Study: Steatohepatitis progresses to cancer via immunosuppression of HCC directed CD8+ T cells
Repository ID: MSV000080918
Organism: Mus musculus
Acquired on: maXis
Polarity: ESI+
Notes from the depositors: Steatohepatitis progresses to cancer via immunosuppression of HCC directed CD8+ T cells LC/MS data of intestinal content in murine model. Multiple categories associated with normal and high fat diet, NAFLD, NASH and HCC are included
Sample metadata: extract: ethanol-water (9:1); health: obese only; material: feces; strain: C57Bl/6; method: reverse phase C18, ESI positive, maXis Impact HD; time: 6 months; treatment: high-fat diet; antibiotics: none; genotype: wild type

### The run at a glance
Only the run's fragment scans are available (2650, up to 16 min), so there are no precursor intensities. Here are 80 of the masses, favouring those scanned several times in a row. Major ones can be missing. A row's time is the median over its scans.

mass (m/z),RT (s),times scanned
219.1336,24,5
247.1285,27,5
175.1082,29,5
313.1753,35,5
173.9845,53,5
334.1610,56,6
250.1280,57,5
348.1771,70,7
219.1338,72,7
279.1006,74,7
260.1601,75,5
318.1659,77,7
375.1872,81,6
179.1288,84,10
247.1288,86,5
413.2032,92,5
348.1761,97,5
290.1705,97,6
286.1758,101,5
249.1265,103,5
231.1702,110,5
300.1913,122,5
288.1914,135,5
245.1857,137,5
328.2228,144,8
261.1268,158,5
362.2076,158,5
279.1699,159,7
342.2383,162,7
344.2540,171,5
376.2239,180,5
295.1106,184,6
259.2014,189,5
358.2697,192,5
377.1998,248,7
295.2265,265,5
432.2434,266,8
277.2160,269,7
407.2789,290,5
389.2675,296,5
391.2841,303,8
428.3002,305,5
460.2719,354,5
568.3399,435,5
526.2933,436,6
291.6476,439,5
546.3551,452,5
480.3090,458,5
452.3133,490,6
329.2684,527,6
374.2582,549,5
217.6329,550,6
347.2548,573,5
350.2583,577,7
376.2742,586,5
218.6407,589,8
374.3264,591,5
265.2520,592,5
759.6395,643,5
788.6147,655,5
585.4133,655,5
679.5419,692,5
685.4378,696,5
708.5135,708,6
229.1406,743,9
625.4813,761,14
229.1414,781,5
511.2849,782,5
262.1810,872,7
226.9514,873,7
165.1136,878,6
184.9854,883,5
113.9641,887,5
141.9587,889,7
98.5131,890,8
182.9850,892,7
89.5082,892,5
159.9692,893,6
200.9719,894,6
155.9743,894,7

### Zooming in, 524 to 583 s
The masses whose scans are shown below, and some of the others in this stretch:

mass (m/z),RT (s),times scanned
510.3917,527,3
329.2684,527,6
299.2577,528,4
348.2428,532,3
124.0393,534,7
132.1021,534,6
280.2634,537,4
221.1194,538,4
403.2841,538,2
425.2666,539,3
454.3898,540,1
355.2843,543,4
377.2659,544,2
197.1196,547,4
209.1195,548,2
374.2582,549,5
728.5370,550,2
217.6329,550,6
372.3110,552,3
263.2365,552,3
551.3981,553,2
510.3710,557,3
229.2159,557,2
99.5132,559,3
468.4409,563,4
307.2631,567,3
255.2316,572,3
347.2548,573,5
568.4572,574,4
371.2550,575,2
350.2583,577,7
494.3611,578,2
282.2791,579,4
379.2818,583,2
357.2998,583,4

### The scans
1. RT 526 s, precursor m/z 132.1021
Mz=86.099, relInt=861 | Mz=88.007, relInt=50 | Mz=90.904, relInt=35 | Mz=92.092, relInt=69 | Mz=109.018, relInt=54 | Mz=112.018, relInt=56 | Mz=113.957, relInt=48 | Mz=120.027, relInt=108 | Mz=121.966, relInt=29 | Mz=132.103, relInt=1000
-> The ion is C6H14NO2+.

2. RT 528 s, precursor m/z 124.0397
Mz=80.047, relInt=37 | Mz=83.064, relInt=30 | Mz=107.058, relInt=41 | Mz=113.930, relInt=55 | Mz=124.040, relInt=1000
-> The ion is C6H6NO2+. This scan alone may not settle the call.

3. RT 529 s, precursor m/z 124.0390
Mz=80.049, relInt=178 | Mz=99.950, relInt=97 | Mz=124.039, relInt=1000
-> [M+H]+ of C6H5NO2; best candidate, uncertain: nicotinic acid, O=C(O)c1cccnc1. This scan alone may not settle the call.
Chance of each structure for C6H5NO2 [M+H]+: 0.57 nicotinic acid, O=C(O)c1cccnc1; 0.03 Isonicotinic acid, O=C(O)c1ccncc1; 0.40 none of these
Annotated peaks: 124.039 precursor; 80.049 C5H6N+

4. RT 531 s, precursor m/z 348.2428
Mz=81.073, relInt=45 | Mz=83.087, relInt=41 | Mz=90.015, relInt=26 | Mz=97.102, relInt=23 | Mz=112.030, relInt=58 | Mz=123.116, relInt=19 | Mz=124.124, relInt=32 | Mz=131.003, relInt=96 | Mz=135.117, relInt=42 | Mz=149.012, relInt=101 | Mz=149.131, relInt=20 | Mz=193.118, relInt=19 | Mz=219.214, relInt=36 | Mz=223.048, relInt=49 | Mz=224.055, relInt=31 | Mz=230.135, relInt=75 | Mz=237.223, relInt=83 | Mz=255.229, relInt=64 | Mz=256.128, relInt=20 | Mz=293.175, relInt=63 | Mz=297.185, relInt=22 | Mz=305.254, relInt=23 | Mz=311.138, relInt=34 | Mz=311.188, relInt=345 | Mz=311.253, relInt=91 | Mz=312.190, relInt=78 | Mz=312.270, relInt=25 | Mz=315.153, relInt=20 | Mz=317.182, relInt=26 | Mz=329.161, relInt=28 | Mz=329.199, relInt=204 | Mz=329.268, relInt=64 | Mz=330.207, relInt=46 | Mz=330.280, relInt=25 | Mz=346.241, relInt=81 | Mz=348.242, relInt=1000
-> Low-mass fragments fit 135.117 C10H15+, 123.116 C9H15+, 97.102 C7H13+. No formula scored well. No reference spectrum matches.

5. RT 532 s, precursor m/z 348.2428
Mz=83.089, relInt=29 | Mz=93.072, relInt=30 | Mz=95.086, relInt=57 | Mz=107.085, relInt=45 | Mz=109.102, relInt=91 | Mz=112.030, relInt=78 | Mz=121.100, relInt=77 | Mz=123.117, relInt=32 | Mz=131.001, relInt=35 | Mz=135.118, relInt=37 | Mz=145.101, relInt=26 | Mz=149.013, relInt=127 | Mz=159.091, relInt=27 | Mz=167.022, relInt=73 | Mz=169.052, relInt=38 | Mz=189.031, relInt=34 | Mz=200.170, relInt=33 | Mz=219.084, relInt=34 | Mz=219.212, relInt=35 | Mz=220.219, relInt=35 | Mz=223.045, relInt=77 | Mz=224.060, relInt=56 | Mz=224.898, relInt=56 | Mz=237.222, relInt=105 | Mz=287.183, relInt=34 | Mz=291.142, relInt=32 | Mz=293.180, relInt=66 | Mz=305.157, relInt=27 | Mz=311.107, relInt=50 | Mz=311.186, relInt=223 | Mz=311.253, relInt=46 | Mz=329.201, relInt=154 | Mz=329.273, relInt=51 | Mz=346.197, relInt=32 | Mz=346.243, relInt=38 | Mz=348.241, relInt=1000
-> Low-mass fragments fit 159.091 C10H11N2+, 145.101 C11H13+, 123.117 C9H15+, 109.102 C8H13+, 107.085 C8H11+, 95.086 C7H11+. No formula scored well. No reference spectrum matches.

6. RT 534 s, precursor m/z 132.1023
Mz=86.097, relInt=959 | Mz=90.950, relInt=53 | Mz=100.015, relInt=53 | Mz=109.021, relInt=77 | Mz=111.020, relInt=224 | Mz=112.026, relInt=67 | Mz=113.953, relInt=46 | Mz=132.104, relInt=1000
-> [M+H]+ of C6H13NO2; a weak lead is Leucine, CC(C)CC(N)C(=O)O or something close to it. This scan alone may not settle the call.
Annotated peaks: 132.104 precursor; 86.097 C5H12N+

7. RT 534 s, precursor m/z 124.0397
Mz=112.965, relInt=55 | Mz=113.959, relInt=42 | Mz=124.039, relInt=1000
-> The ion is C6H6NO2+. This scan alone may not settle the call.

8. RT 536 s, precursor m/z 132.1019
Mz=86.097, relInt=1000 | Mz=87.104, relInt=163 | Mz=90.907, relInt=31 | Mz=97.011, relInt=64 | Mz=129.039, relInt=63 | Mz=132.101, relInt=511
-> [M+H]+ of C6H13NO2; a weak lead is Leucine, CC(C)CC(N)C(=O)O or something close to it.
Annotated peaks: 132.101 precursor; 86.097 C5H12N+

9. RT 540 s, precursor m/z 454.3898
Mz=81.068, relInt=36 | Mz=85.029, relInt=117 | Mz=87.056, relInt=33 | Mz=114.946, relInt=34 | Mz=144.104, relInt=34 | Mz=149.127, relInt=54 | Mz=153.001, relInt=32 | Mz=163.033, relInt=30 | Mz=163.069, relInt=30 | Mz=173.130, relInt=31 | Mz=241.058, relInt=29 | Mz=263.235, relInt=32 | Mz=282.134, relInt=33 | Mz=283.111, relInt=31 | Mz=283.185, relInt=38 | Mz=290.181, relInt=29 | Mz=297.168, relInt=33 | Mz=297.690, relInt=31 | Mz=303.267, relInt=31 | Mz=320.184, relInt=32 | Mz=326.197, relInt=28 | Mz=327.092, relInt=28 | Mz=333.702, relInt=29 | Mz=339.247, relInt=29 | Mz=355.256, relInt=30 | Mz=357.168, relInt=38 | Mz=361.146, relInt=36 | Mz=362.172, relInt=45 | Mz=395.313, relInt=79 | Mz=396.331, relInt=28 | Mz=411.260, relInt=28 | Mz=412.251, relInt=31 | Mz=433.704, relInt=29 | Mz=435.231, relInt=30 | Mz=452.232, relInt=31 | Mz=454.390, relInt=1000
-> Lipid: CAR 20:1 (C27H51NO4, [M+H]+). Double-bond position and branching are not determined.
Annotated peaks: 454.390 precursor; 85.029 C4H5O2+

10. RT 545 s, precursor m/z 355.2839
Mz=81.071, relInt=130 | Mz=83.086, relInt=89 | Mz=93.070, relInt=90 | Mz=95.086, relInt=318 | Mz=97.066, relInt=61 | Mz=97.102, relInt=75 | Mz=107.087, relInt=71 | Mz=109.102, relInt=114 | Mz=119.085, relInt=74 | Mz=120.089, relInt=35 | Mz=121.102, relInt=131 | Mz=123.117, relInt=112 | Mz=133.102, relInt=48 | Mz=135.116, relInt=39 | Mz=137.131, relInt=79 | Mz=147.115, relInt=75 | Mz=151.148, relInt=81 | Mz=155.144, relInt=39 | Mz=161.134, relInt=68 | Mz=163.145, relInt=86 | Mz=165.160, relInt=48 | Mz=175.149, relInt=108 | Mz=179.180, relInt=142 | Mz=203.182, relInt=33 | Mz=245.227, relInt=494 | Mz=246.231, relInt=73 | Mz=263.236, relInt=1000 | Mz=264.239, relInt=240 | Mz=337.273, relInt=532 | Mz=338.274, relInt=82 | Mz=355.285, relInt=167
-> C21H38O4, seen as [M+H]+: MG 18:2.
Annotated peaks: 355.285 precursor; 337.273 C21H37O3+; 245.227 C18H29+; 179.180 C13H23+; 175.149 C13H19+; 161.134 C12H17+; 155.144 C10H19O+; 151.148 C11H19+; 133.102 C10H13+; 123.117 C9H15+; 121.102 C9H13+; 119.085 C9H11+; 109.102 C8H13+; 97.102 C7H13+; 95.086 C7H11+; 93.070 C7H9+; 83.086 C6H11+

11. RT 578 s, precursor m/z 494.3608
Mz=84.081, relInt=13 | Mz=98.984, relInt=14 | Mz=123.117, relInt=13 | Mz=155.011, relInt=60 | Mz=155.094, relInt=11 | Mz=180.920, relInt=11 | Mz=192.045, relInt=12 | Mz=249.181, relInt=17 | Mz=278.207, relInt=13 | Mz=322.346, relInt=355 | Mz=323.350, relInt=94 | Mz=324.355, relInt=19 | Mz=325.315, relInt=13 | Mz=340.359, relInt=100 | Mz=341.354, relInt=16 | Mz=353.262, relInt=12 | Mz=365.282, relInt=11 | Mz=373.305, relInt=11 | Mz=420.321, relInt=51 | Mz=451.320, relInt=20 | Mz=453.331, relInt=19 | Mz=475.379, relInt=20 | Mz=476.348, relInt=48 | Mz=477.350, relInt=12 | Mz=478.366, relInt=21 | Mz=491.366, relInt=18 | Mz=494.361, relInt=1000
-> [M+H]+ of LPE O-20:1, C25H52NO6P.
Annotated peaks: 494.361 precursor; 476.348 C25H51NO5P+; 451.320 C23H48O6P+; 340.359 C22H46NO+; 322.346 C22H44N+; 155.011 C3H8O5P+

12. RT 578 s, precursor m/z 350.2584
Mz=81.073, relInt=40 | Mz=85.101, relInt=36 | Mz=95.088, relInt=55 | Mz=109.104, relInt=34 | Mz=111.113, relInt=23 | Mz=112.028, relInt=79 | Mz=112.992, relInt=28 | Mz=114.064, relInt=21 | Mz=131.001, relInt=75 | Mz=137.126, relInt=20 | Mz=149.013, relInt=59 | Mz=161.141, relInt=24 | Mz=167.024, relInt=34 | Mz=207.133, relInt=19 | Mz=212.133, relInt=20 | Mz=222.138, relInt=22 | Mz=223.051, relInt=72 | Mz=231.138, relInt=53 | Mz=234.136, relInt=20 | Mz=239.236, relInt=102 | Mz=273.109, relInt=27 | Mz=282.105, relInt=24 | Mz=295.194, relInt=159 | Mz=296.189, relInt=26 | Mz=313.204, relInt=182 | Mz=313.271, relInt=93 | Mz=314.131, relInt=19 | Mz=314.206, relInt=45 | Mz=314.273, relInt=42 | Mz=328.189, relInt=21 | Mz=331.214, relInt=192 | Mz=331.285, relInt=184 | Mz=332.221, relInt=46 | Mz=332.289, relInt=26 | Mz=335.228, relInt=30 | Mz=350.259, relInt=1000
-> Low-mass fragments fit 161.141 C6H17N4O+, 85.101 C6H13+. No formula scored well. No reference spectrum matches.

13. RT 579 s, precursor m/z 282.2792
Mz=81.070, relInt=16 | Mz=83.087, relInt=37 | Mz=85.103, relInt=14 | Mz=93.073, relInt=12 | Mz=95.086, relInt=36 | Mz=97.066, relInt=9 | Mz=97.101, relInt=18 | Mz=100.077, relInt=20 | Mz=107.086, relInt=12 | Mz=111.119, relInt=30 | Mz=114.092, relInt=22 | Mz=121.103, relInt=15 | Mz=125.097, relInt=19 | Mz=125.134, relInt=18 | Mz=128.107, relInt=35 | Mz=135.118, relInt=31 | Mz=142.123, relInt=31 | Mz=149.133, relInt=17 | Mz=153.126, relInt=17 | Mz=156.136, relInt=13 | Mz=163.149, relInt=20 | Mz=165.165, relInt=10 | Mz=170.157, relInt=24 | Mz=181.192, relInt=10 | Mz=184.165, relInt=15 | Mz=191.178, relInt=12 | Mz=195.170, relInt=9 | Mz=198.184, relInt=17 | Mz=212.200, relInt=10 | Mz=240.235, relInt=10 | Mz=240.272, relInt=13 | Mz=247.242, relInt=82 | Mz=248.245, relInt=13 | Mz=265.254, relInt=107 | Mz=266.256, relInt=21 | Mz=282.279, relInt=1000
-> C18H36NO+; most likely C18H35NO as [M+H]+. No structure assigned.
Annotated peaks: 282.279 precursor; 265.254 C18H33O+; 247.242 C18H31+; 149.133 C11H17+; 142.123 C8H16NO+; 128.107 C7H14NO+; 114.092 C6H12NO+; 107.086 C8H11+; 100.077 C5H10NO+; 97.101 C7H13+; 95.086 C7H11+; 81.070 C6H9+

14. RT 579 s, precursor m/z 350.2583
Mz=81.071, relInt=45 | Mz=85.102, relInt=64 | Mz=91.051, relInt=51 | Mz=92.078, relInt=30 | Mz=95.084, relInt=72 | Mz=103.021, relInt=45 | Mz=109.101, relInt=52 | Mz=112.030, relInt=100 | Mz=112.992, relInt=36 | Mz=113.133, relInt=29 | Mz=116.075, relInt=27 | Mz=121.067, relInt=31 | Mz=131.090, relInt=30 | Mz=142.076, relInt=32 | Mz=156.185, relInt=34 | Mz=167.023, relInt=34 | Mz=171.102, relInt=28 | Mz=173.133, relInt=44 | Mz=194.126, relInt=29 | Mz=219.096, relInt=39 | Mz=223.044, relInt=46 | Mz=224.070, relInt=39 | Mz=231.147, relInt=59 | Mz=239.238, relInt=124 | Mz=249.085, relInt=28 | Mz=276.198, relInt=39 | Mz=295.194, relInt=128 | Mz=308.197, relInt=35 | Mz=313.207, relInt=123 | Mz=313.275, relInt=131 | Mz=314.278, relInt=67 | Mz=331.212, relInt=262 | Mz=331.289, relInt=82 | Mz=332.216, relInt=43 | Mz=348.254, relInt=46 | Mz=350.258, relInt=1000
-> Low-mass fragments fit 173.133 C13H17+, 113.133 C8H17+, 109.101 C8H13+, 85.102 C6H13+. No formula scored well. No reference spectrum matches.

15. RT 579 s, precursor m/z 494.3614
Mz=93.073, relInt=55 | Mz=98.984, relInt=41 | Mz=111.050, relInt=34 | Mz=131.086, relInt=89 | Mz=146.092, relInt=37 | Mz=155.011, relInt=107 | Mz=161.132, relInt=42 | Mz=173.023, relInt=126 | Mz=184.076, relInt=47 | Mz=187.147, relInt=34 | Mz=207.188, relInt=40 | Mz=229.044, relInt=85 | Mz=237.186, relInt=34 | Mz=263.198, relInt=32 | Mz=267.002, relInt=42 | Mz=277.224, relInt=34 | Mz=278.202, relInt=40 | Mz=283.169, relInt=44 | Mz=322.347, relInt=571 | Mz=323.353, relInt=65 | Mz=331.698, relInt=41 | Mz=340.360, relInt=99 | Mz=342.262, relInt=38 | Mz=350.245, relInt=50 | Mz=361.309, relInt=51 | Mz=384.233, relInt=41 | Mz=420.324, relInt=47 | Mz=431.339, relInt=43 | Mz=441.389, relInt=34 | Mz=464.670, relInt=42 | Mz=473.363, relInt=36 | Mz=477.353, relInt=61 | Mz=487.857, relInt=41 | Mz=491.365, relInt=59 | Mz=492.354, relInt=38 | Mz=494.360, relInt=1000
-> Best ion formula, uncertain: C25H53NO6P+.
Annotated peaks: 420.324 C22H47NO4P+; 361.309 C24H41O2+; 350.245 C17H37NO4P+; 322.347 C22H44N+; 237.186 C15H25O2+; 155.011 C3H8O5P+; 131.086 C10H11+; 98.984 H4O4P+

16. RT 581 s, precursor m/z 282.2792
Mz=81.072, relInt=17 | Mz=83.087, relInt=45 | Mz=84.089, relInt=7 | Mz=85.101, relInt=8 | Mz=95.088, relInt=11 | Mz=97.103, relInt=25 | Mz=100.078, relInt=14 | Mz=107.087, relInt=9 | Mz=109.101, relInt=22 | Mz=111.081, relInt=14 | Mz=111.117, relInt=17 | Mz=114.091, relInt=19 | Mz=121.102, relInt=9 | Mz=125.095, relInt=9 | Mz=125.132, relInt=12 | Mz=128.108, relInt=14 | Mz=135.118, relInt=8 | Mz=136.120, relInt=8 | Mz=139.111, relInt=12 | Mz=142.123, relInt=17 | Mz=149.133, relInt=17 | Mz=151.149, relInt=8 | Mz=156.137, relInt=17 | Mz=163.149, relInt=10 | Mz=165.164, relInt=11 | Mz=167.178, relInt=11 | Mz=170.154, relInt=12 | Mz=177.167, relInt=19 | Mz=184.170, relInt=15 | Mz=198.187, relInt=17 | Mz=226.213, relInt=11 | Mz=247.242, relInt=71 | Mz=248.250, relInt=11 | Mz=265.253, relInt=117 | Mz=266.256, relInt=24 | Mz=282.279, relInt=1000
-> C18H36NO+; most likely C18H35NO as [M+H]+. No structure assigned.
Annotated peaks: 282.279 precursor; 265.253 C18H33O+; 247.242 C18H31+; 198.187 C12H24NO+; 184.170 C11H22NO+; 170.154 C10H20NO+; 165.164 C12H21+; 151.149 C11H19+; 149.133 C11H17+; 142.123 C8H16NO+; 139.111 C9H15O+; 128.108 C7H14NO+; 125.132 C9H17+; 121.102 C9H13+; 114.091 C6H12NO+; 111.117 C8H15+; 111.081 C7H11O+; 109.101 C8H13+; 85.101 C6H13+; 83.087 C6H11+

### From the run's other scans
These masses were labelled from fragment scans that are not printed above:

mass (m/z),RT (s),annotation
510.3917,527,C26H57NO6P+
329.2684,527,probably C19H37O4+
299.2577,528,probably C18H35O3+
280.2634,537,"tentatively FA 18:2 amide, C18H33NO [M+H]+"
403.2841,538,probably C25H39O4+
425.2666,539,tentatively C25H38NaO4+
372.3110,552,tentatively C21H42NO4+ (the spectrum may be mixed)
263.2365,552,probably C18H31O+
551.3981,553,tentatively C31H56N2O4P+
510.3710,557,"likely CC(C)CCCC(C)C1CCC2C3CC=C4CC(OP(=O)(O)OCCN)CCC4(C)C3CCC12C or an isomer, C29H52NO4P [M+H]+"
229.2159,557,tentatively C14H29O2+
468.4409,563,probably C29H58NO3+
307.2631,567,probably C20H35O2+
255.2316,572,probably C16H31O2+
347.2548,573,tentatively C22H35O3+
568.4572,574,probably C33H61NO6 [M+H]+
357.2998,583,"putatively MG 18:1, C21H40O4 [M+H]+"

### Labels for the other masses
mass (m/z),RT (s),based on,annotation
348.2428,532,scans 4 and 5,unassigned
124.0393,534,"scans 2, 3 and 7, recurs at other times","tentatively nicotinic acid, C6H5NO2 [M+H]+ (perhaps background, or a peak's tail)"
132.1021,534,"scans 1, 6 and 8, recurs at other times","tentatively Leucine or an isomer, C6H13NO2 [M+H]+ (perhaps background, or a peak's tail)"
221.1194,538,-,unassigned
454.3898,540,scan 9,"CAR 20:1, C27H51NO4 [M+H]+"
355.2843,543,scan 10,"putatively MG 18:2, C21H38O4 [M+H]+"
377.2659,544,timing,probably [M+Na]+ of the molecule that gives 355.2843 (putatively MG 18:2)
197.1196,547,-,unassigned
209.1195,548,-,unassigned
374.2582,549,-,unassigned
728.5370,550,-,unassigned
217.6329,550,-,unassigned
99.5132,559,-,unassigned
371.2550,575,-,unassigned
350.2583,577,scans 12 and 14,unassigned
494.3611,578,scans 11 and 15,"LPE O-20:1, C25H52NO6P [M+H]+"
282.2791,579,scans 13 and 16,probably C18H35NO [M+H]+
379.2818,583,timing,probably [M+Na]+ of the molecule that gives 357.2998 (putatively MG 18:1)

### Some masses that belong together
- At 543 s, 2 masses probably come from one molecule, putatively MG 18:2 (C21H38O4): 355.2843 [M+H]+ and 377.2659 [M+Na]+.
- At 583 s, 2 masses probably come from one molecule, putatively MG 18:1 (C21H40O4): 357.2998 [M+H]+ and 379.2818 [M+Na]+.